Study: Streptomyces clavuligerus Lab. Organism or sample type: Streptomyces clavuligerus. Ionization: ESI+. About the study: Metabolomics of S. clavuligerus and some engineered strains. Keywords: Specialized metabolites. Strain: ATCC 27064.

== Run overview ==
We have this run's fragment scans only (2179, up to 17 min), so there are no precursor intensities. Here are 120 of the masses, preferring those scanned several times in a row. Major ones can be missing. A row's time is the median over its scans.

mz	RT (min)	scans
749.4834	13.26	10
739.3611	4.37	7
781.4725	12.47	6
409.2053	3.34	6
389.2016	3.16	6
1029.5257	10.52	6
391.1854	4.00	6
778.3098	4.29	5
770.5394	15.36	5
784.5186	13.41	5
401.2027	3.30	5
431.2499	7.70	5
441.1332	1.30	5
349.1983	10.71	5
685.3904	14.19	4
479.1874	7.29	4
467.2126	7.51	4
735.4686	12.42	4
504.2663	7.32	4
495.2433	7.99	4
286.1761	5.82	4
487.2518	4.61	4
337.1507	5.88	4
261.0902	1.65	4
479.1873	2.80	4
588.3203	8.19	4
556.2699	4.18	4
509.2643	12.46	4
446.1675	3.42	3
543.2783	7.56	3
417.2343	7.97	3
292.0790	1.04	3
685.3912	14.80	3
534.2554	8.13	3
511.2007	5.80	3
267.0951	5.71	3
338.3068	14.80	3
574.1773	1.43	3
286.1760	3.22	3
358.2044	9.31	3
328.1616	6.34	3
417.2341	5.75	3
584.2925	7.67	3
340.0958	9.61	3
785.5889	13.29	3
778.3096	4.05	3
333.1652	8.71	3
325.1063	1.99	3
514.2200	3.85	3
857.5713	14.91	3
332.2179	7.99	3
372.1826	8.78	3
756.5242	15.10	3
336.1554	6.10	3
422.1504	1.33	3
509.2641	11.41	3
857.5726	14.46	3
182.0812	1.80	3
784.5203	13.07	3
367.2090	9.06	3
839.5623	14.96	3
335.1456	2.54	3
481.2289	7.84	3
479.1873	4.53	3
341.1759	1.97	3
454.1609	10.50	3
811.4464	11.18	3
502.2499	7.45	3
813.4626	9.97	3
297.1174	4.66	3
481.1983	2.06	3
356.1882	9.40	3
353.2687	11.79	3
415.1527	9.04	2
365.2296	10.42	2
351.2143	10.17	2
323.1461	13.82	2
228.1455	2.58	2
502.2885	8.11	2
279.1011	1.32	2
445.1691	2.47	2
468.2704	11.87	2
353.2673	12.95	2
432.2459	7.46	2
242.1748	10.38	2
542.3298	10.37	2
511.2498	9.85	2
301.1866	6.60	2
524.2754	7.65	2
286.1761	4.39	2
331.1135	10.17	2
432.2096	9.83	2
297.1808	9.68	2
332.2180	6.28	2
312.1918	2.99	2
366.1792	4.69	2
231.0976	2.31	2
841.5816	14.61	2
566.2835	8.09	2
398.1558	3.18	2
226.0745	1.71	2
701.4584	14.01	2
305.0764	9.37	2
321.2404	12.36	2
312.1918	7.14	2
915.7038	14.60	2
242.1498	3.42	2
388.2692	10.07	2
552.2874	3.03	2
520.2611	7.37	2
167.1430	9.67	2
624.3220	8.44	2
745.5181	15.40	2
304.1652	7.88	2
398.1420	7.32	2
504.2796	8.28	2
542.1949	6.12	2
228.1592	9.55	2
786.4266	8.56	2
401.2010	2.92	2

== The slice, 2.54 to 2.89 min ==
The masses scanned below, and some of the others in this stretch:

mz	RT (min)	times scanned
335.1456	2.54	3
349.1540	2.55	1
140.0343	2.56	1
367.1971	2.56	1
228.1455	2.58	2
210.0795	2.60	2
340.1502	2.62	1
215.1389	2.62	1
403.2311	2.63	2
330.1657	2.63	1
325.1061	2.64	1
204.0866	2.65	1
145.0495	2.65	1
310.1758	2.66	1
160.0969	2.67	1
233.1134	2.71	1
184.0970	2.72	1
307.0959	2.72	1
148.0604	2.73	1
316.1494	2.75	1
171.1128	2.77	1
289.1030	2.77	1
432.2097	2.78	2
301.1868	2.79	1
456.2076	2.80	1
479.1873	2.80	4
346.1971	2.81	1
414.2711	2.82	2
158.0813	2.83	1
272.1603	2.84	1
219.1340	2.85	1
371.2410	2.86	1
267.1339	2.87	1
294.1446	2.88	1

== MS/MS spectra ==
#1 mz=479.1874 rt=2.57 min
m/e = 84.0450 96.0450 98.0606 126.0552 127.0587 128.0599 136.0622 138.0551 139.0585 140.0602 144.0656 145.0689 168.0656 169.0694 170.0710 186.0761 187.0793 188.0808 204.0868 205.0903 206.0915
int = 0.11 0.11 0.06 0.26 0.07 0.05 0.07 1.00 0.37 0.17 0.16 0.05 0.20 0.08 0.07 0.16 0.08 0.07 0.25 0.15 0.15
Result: [M+H-H2O]+ of C19H32N2O13; probably (NAG)(NAM)-None, CC(=O)NC1C(OC2C(CO)OC(O)C(NC(C)=O)C2OC(C)C(=O)O)OC(CO)C(O)C1O or a near isomer. Estimated probability 0.78. Class: Organooxygen compounds.
Candidates, with the chance of each: 0.14 (NAG)(NAM)-None, CC(=O)NC1C(OC2C(CO)OC(O)C(NC(C)=O)C2OC(C)C(=O)O)OC(CO)C(O)C1O as [M+H-H2O]+ | 0.04 (NAG)(anNAM)-None, CC(=O)NC1C(OC2C3COC(O3)C(NC(C)=O)C2OC(C)C(=O)O)OC(CO)C(O)C1O as [M+H]+ | 0.82 something else
Assigned peaks: 84.0450 = C4H6NO+ | 96.0450 = C5H6NO+ | 98.0606 = C5H8NO+ | 126.0552 = C6H8NO2+ | 138.0551 = C7H8NO2+ | 144.0656 = C6H10NO3+ | 168.0656 = C8H10NO3+ | 186.0761 = C8H12NO4+ | 204.0868 = C8H14NO5+

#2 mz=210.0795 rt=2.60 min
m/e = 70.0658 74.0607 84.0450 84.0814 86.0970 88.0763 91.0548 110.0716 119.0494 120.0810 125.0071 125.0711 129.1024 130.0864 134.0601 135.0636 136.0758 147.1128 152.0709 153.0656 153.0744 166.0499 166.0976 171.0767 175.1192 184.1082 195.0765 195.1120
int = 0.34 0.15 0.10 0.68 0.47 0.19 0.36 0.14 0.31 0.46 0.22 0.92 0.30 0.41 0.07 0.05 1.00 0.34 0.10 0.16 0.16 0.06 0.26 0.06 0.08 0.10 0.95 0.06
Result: Tentative composition C7H16NO4S+. The call may need more than this one scan.

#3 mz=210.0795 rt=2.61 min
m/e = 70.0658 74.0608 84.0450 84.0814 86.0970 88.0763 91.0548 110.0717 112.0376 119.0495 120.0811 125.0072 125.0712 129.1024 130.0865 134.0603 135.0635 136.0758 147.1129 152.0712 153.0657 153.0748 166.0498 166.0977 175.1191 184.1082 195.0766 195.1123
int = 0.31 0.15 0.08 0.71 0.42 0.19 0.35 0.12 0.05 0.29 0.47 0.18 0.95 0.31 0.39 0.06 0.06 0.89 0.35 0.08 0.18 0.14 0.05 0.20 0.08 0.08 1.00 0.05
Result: Tentative composition C7H16NO4S+. The call may need more than this one scan.

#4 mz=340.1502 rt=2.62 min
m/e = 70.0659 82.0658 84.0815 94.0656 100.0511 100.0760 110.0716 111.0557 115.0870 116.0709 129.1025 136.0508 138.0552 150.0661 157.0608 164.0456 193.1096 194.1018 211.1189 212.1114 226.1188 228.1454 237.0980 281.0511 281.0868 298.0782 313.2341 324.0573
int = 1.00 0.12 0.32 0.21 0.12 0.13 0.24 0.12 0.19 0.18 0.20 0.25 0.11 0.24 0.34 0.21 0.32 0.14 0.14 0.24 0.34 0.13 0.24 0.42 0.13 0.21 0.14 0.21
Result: Fragments with one fitting formula: 157.0608 C6H9N2O3+, 150.0661 C7H8N3O+, 138.0552 C7H8NO2+, 129.1025 C6H13N2O+, 116.0709 C5H10NO2+, 115.0870 C5H11N2O+, 111.0557 C5H7N2O+, 110.0716 C5H8N3+, 100.0760 C5H10NO+, 100.0511 C3H6N3O+, 94.0656 C6H8N+, 82.0658 C5H8N+.

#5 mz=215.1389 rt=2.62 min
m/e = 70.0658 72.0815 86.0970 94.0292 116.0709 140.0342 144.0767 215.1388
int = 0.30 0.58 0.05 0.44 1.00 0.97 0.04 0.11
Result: [M+H]+ of C10H18N2O3; a weak lead is Valylproline, CC(C)C(N)C(=O)N1CCCC1C(=O)O or something close to it. Estimated probability 0.70. Class: Carboxylic acids and derivatives.
Assigned peaks: 70.0658 = C4H8N+ | 72.0815 = C4H10N+ | 86.0970 = C5H12N+ | 94.0292 = C5H4NO+ | 116.0709 = C5H10NO2+ loss of C5H9NO | 215.1388 = C10H19N2O3+ (precursor)

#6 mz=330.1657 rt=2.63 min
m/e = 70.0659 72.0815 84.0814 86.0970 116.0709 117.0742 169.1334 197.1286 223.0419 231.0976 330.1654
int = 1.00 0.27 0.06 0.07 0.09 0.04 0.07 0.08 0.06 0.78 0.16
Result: C14H24N3O6+; most likely C14H23N3O6 as [M+H]+. No structure assigned. Estimated probability 0.98.
Candidates for C14H23N3O6 [M+H]+, with the chance of each: 0.43 Val-Pro-Asp, CC(C)C(N)C(=O)N1CCCC1C(=O)NC(CC(=O)O)C(=O)O | 0.57 something else
Assigned peaks: 70.0659 = C4H8N+ | 72.0815 = C4H10N+ | 84.0814 = C5H10N+ | 86.0970 = C5H12N+ | 116.0709 = C5H10NO2+ | 169.1334 = C9H17N2O+ | 197.1286 = C10H17N2O2+ | 231.0976 = C9H15N2O5+ loss of C5H9NO | 330.1654 = C14H24N3O6+ (precursor)

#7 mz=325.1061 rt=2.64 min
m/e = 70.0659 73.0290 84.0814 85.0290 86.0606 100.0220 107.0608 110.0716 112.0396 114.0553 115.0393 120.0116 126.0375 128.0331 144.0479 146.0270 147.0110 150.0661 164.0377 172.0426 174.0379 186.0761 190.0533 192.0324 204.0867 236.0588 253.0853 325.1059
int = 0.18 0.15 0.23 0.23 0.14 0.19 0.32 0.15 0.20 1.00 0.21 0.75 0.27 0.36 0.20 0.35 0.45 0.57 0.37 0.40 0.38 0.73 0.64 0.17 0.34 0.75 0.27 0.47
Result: The ion is C11H21N2O7S+. Another ion of the same compound would help confirm this. Estimated probability 0.93.
Assigned peaks: 70.0659 = C4H8N+ | 73.0290 = C3H5O2+ | 84.0814 = C5H10N+ | 85.0290 = C4H5O2+ | 86.0606 = C4H8NO+ | 100.0220 = C4H6NS+ | 107.0608 = C6H7N2+ | 112.0396 = C5H6NO2+ | 114.0553 = C5H8NO2+ | 115.0393 = C5H7O3+ | 120.0116 = C3H6NO2S+ | 126.0375 = C6H8NS+ | 144.0479 = C6H10NOS+ | 146.0270 = C5H8NO2S+ | 147.0110 = C5H7O3S+ | 164.0377 = C5H10NO3S+ | 172.0426 = C7H10NO2S+ | 174.0379 = C10H8NS+ | 186.0761 = C8H12NO4+ | 190.0533 = C7H12NO3S+ | 192.0324 = C6H10NO4S+ | 204.0867 = C8H14NO5+ | 236.0588 = C8H14NO5S+ loss of C3H7NO2 | 253.0853 = C8H17N2O5S+ loss of C3H4O2 | 325.1059 = C11H21N2O7S+ (precursor)

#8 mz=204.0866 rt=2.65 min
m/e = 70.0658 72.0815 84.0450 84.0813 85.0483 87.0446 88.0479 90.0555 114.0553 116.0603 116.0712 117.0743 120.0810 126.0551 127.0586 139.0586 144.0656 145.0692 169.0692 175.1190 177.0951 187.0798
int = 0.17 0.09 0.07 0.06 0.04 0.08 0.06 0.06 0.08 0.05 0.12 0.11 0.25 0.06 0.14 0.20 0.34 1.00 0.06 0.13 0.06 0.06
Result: C8H14NO5+; most likely C8H13NO5 as [M+H]+. No structure assigned. Much of the strong signal is not assigned to this ion.

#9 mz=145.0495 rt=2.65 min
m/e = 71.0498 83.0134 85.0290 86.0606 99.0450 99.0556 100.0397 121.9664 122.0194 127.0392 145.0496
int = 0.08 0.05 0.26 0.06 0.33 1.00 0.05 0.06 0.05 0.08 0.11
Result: The ion is C6H9O4+.

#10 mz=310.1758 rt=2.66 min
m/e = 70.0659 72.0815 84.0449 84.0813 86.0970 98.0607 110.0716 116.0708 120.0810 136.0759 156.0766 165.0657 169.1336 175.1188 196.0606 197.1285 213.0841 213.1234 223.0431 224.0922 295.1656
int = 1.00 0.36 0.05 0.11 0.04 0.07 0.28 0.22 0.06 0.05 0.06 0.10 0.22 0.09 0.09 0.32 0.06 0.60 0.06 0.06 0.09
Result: C15H24N3O4+; most likely C15H23N3O4 as [M+H]+. No structure assigned. Estimated probability 0.97.
Assigned peaks: 70.0659 = C4H8N+ | 72.0815 = C4H10N+ | 84.0449 = C4H6NO+ | 84.0813 = C5H10N+ | 86.0970 = C5H12N+ | 98.0607 = C5H8NO+ | 110.0716 = C5H8N3+ | 116.0708 = C5H10NO2+ | 120.0810 = C8H10N+ | 136.0759 = C8H10NO+ | 156.0766 = C6H10N3O2+ | 165.0657 = C8H9N2O2+ | 169.1336 = C9H17N2O+ | 196.0606 = C9H10NO4+ | 197.1285 = C10H17N2O2+ | 213.1234 = C10H17N2O3+ loss of C5H7NO | 224.0922 = C11H14NO4+ loss of C4H10N2

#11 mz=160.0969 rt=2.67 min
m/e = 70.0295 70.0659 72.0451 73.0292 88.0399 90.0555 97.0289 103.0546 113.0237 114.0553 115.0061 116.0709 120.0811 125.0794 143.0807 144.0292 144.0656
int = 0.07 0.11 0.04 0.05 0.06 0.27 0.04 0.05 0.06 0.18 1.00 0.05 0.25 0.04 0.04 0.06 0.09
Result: C7H14NO3+; most likely C7H13NO3 as [M+H]+. No structure assigned. Much of the strong signal is not assigned to this ion.

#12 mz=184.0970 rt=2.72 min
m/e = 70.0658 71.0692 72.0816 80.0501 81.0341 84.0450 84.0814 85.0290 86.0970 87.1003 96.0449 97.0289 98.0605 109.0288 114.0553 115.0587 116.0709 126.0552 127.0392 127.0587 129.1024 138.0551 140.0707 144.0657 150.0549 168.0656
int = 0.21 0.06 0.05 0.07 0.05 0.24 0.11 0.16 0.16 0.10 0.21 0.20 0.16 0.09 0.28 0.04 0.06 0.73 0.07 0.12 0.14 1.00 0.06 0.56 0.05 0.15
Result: The ion is C9H14NO3+. Estimated probability 0.99.
Assigned peaks: 70.0658 = C4H8N+ | 72.0816 = C4H10N+ | 80.0501 = C5H6N+ | 81.0341 = C5H5O+ | 84.0450 = C4H6NO+ | 84.0814 = C5H10N+ | 85.0290 = C4H5O2+ loss of C5H9NO | 86.0970 = C5H12N+ loss of C4H2O3 | 96.0449 = C5H6NO+ loss of C4H8O2 | 97.0289 = C5H5O2+ loss of C4H9NO | 98.0605 = C5H8NO+ loss of C4H6O2 | 109.0288 = C6H5O2+ loss of C3H9NO | 114.0553 = C5H8NO2+ loss of C4H6O | 116.0709 = C5H10NO2+ loss of C4H4O | 126.0552 = C6H8NO2+ loss of C3H6O | 127.0392 = C6H7O3+ loss of C3H7N | 138.0551 = C7H8NO2+ loss of C2H6O | 140.0707 = C7H10NO2+ loss of C2H4O | 144.0657 = C6H10NO3+ loss of C3H4 | 150.0549 = C8H8NO2+ | 168.0656 = C8H10NO3+ loss of CH4

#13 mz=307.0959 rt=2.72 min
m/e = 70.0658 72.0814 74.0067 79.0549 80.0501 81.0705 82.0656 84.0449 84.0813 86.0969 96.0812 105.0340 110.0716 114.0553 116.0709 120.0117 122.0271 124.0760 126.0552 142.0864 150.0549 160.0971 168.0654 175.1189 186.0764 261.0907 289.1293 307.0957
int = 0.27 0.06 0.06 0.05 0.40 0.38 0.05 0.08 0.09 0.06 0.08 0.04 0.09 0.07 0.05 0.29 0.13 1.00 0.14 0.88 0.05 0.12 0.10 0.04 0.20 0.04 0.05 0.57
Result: C11H19N2O6S+; most likely C11H18N2O6S as [M+H]+. No structure assigned. Estimated probability 0.83. Class: Carboxylic acids and derivatives.
Assigned peaks: 70.0658 = C4H8N+ | 72.0814 = C4H10N+ | 74.0067 = C2H4NS+ | 79.0549 = C6H7+ | 80.0501 = C5H6N+ | 81.0705 = C6H9+ | 82.0656 = C5H8N+ | 84.0449 = C4H6NO+ | 84.0813 = C5H10N+ | 86.0969 = C5H12N+ | 96.0812 = C6H10N+ | 105.0340 = C7H5O+ | 114.0553 = C5H8NO2+ | 116.0709 = C5H10NO2+ | 120.0117 = C3H6NO2S+ | 122.0271 = C3H8NO2S+ | 124.0760 = C7H10NO+ | 126.0552 = C6H8NO2+ | 142.0864 = C7H12NO2+ | 150.0549 = C8H8NO2+ | 160.0971 = C7H14NO3+ | 168.0654 = C8H10NO3+ | 186.0764 = C8H12NO4+ | 261.0907 = C10H17N2O4S+ loss of CH2O2 | 307.0957 = C11H19N2O6S+ (precursor)

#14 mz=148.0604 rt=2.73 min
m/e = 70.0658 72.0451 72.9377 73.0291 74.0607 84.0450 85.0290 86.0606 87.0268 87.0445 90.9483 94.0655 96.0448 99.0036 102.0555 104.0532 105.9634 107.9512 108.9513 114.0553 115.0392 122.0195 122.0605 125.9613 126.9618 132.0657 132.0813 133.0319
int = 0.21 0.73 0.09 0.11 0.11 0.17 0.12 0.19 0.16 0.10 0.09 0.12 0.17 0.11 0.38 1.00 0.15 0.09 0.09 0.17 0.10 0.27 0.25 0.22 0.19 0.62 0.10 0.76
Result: Tentative composition C5H10NO4+. Much of the strong signal is not assigned to this ion.

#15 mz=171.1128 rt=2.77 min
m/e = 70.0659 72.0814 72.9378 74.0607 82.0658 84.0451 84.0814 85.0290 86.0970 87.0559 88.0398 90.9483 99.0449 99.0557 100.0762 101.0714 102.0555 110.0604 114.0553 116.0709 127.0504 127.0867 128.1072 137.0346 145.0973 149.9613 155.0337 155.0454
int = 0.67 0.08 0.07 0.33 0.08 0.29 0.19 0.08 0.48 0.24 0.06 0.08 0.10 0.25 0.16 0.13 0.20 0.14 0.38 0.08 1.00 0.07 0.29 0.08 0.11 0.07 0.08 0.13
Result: The ion is C8H15N2O2+. Estimated probability 0.99.
Assigned peaks: 70.0659 = C4H8N+ | 72.0814 = C4H10N+ loss of C4H5NO2 | 74.0607 = C3H8NO+ loss of C5H7NO | 82.0658 = C5H8N+ loss of C3H7NO2 | 84.0451 = C4H6NO+ loss of C4H9NO | 84.0814 = C5H10N+ loss of C3H5NO2 | 85.0290 = C4H5O2+ loss of C4H10N2 | 86.0970 = C5H12N+ loss of C3H3NO2 | 87.0559 = C3H7N2O+ loss of C5H8O | 88.0398 = C3H6NO2+ loss of C5H9N | 99.0449 = C5H7O2+ loss of C3H8N2 | 99.0557 = C4H7N2O+ loss of C4H8O | 100.0762 = C5H10NO+ loss of C3H5NO | 101.0714 = C4H9N2O+ loss of C4H6O | 102.0555 = C4H8NO2+ loss of C4H7N | 110.0604 = C6H8NO+ loss of C2H7NO | 114.0553 = C5H8NO2+ loss of C3H7N | 116.0709 = C5H10NO2+ loss of C3H5N | 127.0504 = C5H7N2O2+ loss of C3H8 | 127.0867 = C6H11N2O+ loss of C2H4O | 128.1072 = C7H14NO+ loss of HNCO | 145.0973 = C6H13N2O2+ loss of C2H2

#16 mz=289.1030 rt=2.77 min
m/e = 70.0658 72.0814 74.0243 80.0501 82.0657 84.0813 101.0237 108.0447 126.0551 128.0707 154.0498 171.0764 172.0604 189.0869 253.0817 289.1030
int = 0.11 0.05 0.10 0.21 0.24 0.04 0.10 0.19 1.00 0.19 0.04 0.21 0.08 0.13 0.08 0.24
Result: C11H17N2O7+; most likely C11H16N2O7 as [M+H]+. No structure assigned. Estimated probability 0.93. Class: Carboxylic acids and derivatives.
Assigned peaks: 70.0658 = C4H8N+ | 72.0814 = C4H10N+ | 74.0243 = C2H4NO2+ | 80.0501 = C5H6N+ | 82.0657 = C5H8N+ | 84.0813 = C5H10N+ | 101.0237 = C4H5O3+ | 108.0447 = C6H6NO+ | 126.0551 = C6H8NO2+ | 128.0707 = C6H10NO2+ | 154.0498 = C7H8NO3+ | 171.0764 = C7H11N2O3+ | 172.0604 = C7H10NO4+ | 189.0869 = C7H13N2O4+ | 253.0817 = C11H13N2O5+ loss of 2 H2O | 289.1030 = C11H17N2O7+ (precursor)

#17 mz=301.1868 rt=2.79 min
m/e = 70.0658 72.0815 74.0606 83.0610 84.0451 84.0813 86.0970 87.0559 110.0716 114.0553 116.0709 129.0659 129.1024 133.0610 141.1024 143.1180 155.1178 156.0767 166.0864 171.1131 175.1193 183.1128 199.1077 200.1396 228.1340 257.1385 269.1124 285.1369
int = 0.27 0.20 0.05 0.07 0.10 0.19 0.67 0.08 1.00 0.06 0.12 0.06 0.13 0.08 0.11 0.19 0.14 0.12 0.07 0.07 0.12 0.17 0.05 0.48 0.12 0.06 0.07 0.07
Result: Tentative composition C13H25N4O4+. The call may need more than this one scan. Estimated probability 0.68.
Candidates for C13H24N4O4 [M+H]+, with the chance of each: 0.09 CC(C)CC(N)C(=O)NCC(=O)N1CC(O)CC1C(N)=O (in silico) | 0.05 CCC(C)C(N)C(=O)NCC(=O)N1CC(O)CC1C(N)=O (in silico) | 0.86 something else
Assigned peaks: 70.0658 = C4H8N+ | 72.0815 = C4H10N+ | 74.0606 = C3H8NO+ | 83.0610 = C4H7N2+ | 84.0451 = C4H6NO+ | 84.0813 = C5H10N+ | 86.0970 = C5H12N+ | 87.0559 = C3H7N2O+ | 110.0716 = C5H8N3+ | 114.0553 = C5H8NO2+ | 116.0709 = C5H10NO2+ | 129.0659 = C5H9N2O2+ | 129.1024 = C6H13N2O+ | 133.0610 = C4H9N2O3+ | 141.1024 = C7H13N2O+ | 143.1180 = C7H15N2O+ | 155.1178 = C8H15N2O+ | 156.0767 = C6H10N3O2+ | 166.0864 = C9H12NO2+ | 171.1131 = C8H15N2O2+ | 175.1193 = C6H15N4O2+ | 183.1128 = C9H15N2O2+ | 199.1077 = C9H15N2O3+ | 200.1396 = C9H18N3O2+ | 228.1340 = C10H18N3O3+ loss of C3H7NO

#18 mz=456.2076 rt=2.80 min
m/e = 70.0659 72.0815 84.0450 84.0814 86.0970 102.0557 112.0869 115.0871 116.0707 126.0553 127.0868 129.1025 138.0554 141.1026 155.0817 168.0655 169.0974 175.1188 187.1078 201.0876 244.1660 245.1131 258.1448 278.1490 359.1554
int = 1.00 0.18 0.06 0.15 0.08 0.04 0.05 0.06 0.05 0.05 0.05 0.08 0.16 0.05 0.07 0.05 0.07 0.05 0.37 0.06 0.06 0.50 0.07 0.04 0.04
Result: C18H34NO12+; most likely C18H33NO12 as [M+H]+. No structure assigned. A better scan would help confirm this. Estimated probability 0.91.
Candidates for C18H33NO12 [M+H]+, with the chance of each: 0.21 CC(C)CC(NCC1(O)OCC(O)C(OC2OC(CO)C(O)C(O)C2O)C1O)C(=O)O | 0.12 CC(C)CC(NCC1(O)OC(CO)C(OC2OC(CO)C(O)C(O)C2O)C1O)C(=O)O | 0.67 something else
Assigned peaks: 70.0659 = C4H8N+ | 72.0815 = C4H10N+ | 84.0450 = C4H6NO+ | 84.0814 = C5H10N+ | 86.0970 = C5H12N+ | 102.0557 = C4H8NO2+ | 116.0707 = C5H10NO2+ | 126.0553 = C6H8NO2+ | 138.0554 = C7H8NO2+ | 168.0655 = C8H10NO3+ | 359.1554 = C13H27O11+ loss of C5H7NO

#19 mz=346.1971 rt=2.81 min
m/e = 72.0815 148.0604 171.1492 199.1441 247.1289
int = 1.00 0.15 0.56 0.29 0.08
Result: [M+H]+ of C15H27N3O6; a weak lead is Val-Val-Glu, CC(C)C(N)C(=O)NC(C(=O)NC(CCC(=O)O)C(=O)O)C(C)C or something close to it. Estimated probability 0.65.
Assigned peaks: 72.0815 = C4H10N+ | 148.0604 = C5H10NO4+ | 171.1492 = C9H19N2O+ | 199.1441 = C10H19N2O2+ | 247.1289 = C10H19N2O5+ loss of C5H9NO

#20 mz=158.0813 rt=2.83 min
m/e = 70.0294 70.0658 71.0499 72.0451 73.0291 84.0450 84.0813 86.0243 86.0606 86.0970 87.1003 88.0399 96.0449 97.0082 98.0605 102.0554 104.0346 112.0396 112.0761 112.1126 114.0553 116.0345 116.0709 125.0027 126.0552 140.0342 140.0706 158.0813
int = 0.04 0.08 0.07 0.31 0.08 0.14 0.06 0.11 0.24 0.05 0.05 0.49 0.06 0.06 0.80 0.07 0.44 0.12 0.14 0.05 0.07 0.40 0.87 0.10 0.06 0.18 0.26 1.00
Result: The ion is C7H12NO3+. Estimated probability 0.99.
Assigned peaks: 70.0294 = C3H4NO+ loss of C4H8O2 | 70.0658 = C4H8N+ loss of C3H4O3 | 71.0499 = C4H7O+ loss of C3H5NO2 | 72.0451 = C3H6NO+ loss of C4H6O2 | 73.0291 = C3H5O2+ loss of C4H7NO | 84.0450 = C4H6NO+ loss of C3H6O2 | 84.0813 = C5H10N+ loss of C2H2O3 | 86.0243 = C3H4NO2+ loss of C4H8O | 86.0606 = C4H8NO+ loss of C3H4O2 | 86.0970 = C5H12N+ loss of C2O3 | 88.0399 = C3H6NO2+ loss of C4H6O | 96.0449 = C5H6NO+ loss of C2H6O2 | 98.0605 = C5H8NO+ loss of C2H4O2 | 102.0554 = C4H8NO2+ loss of C3H4O | 104.0346 = C3H6NO3+ loss of C4H6 | 112.0396 = C5H6NO2+ loss of C2H6O | 112.0761 = C6H10NO+ loss of CH2O2 | 114.0553 = C5H8NO2+ loss of C2H4O | 116.0345 = C4H6NO3+ loss of C3H6 | 116.0709 = C5H10NO2+ loss of C2H2O | 126.0552 = C6H8NO2+ loss of CH4O | 140.0706 = C7H10NO2+ loss of H2O | 158.0813 = C7H12NO3+ (precursor)

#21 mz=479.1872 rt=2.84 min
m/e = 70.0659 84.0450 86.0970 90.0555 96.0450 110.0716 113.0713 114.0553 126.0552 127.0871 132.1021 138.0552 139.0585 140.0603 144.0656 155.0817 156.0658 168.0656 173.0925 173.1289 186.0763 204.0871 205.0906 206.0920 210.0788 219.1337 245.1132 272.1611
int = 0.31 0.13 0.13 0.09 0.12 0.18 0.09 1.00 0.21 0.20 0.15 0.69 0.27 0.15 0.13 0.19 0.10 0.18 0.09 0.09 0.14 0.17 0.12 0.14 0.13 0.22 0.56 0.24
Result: The ion is C19H31N2O12+. Estimated probability 0.93.
Assigned peaks: 70.0659 = C4H8N+ | 84.0450 = C4H6NO+ | 86.0970 = C5H12N+ | 90.0555 = C3H8NO2+ | 96.0450 = C5H6NO+ | 113.0713 = C5H9N2O+ | 114.0553 = C5H8NO2+ | 126.0552 = C6H8NO2+ | 127.0871 = C6H11N2O+ | 132.1021 = C6H14NO2+ | 138.0552 = C7H8NO2+ | 144.0656 = C6H10NO3+ | 155.0817 = C7H11N2O2+ | 156.0658 = C7H10NO3+ | 168.0656 = C8H10NO3+ | 173.0925 = C7H13N2O3+ | 173.1289 = C8H17N2O2+ | 186.0763 = C8H12NO4+ | 204.0871 = C8H14NO5+ | 210.0788 = C13H10N2O+• | 219.1337 = C9H19N2O4+ | 245.1132 = C10H17N2O5+

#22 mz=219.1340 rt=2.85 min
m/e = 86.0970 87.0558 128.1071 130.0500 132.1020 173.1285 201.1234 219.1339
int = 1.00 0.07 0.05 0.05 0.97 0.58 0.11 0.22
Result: The ion is C9H19N2O4+. Estimated probability 1.00. Class: Carboxylic acids and derivatives.
Assigned peaks: 86.0970 = C5H12N+ | 87.0558 = C3H7N2O+ | 128.1071 = C7H14NO+ loss of C2H5NO3 | 130.0500 = C5H8NO3+ loss of C4H11NO | 132.1020 = C6H14NO2+ loss of C3H5NO2 | 173.1285 = C8H17N2O2+ loss of CH2O2 | 201.1234 = C9H17N2O3+ loss of H2O | 219.1339 = C9H19N2O4+ (precursor)

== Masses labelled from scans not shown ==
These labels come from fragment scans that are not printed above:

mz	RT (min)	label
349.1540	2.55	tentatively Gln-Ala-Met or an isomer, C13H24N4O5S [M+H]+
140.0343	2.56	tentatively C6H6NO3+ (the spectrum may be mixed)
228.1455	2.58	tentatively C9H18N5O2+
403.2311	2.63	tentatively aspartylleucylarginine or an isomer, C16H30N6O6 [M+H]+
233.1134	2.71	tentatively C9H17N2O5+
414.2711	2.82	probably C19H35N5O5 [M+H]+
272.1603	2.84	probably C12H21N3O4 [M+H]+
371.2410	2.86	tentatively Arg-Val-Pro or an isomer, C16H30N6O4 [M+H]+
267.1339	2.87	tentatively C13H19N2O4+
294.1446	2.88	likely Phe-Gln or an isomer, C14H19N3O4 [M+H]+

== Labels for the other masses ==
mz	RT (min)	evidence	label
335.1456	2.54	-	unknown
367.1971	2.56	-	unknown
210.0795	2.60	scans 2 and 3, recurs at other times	tentatively C7H16NO4S+ (perhaps background, or a peak's tail)
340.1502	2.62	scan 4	unknown
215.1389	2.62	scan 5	tentatively Valylproline or an isomer, C10H18N2O3 [M+H]+
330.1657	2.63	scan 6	probably C14H23N3O6 [M+H]+
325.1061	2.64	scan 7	probably C11H21N2O7S+
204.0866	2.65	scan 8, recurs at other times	probably C8H13NO5 [M+H]+ (the spectrum may be mixed) (perhaps background, or a peak's tail)
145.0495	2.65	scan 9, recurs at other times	probably C6H9O4+ (perhaps background, or a peak's tail)
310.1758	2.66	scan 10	probably C15H23N3O4 [M+H]+
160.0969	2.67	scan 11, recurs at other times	probably C7H13NO3 [M+H]+ (the spectrum may be mixed) (perhaps background, or a peak's tail)
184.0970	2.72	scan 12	C9H14NO3+
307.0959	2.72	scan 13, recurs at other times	probably C11H18N2O6S [M+H]+ (perhaps background, or a peak's tail)
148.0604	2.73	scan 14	tentatively C5H10NO4+ (the spectrum may be mixed)
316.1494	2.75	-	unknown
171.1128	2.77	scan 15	C8H15N2O2+
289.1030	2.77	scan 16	probably C11H16N2O7 [M+H]+
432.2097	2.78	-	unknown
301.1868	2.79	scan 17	tentatively C13H25N4O4+
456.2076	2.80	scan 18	probably C18H33NO12 [M+H]+
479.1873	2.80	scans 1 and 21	likely (NAG)(NAM)-None or an isomer, C19H32N2O13 [M+H-H2O]+
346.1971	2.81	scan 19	tentatively Val-Val-Glu or an isomer, C15H27N3O6 [M+H]+
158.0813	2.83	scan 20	C7H12NO3+
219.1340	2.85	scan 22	C9H19N2O4+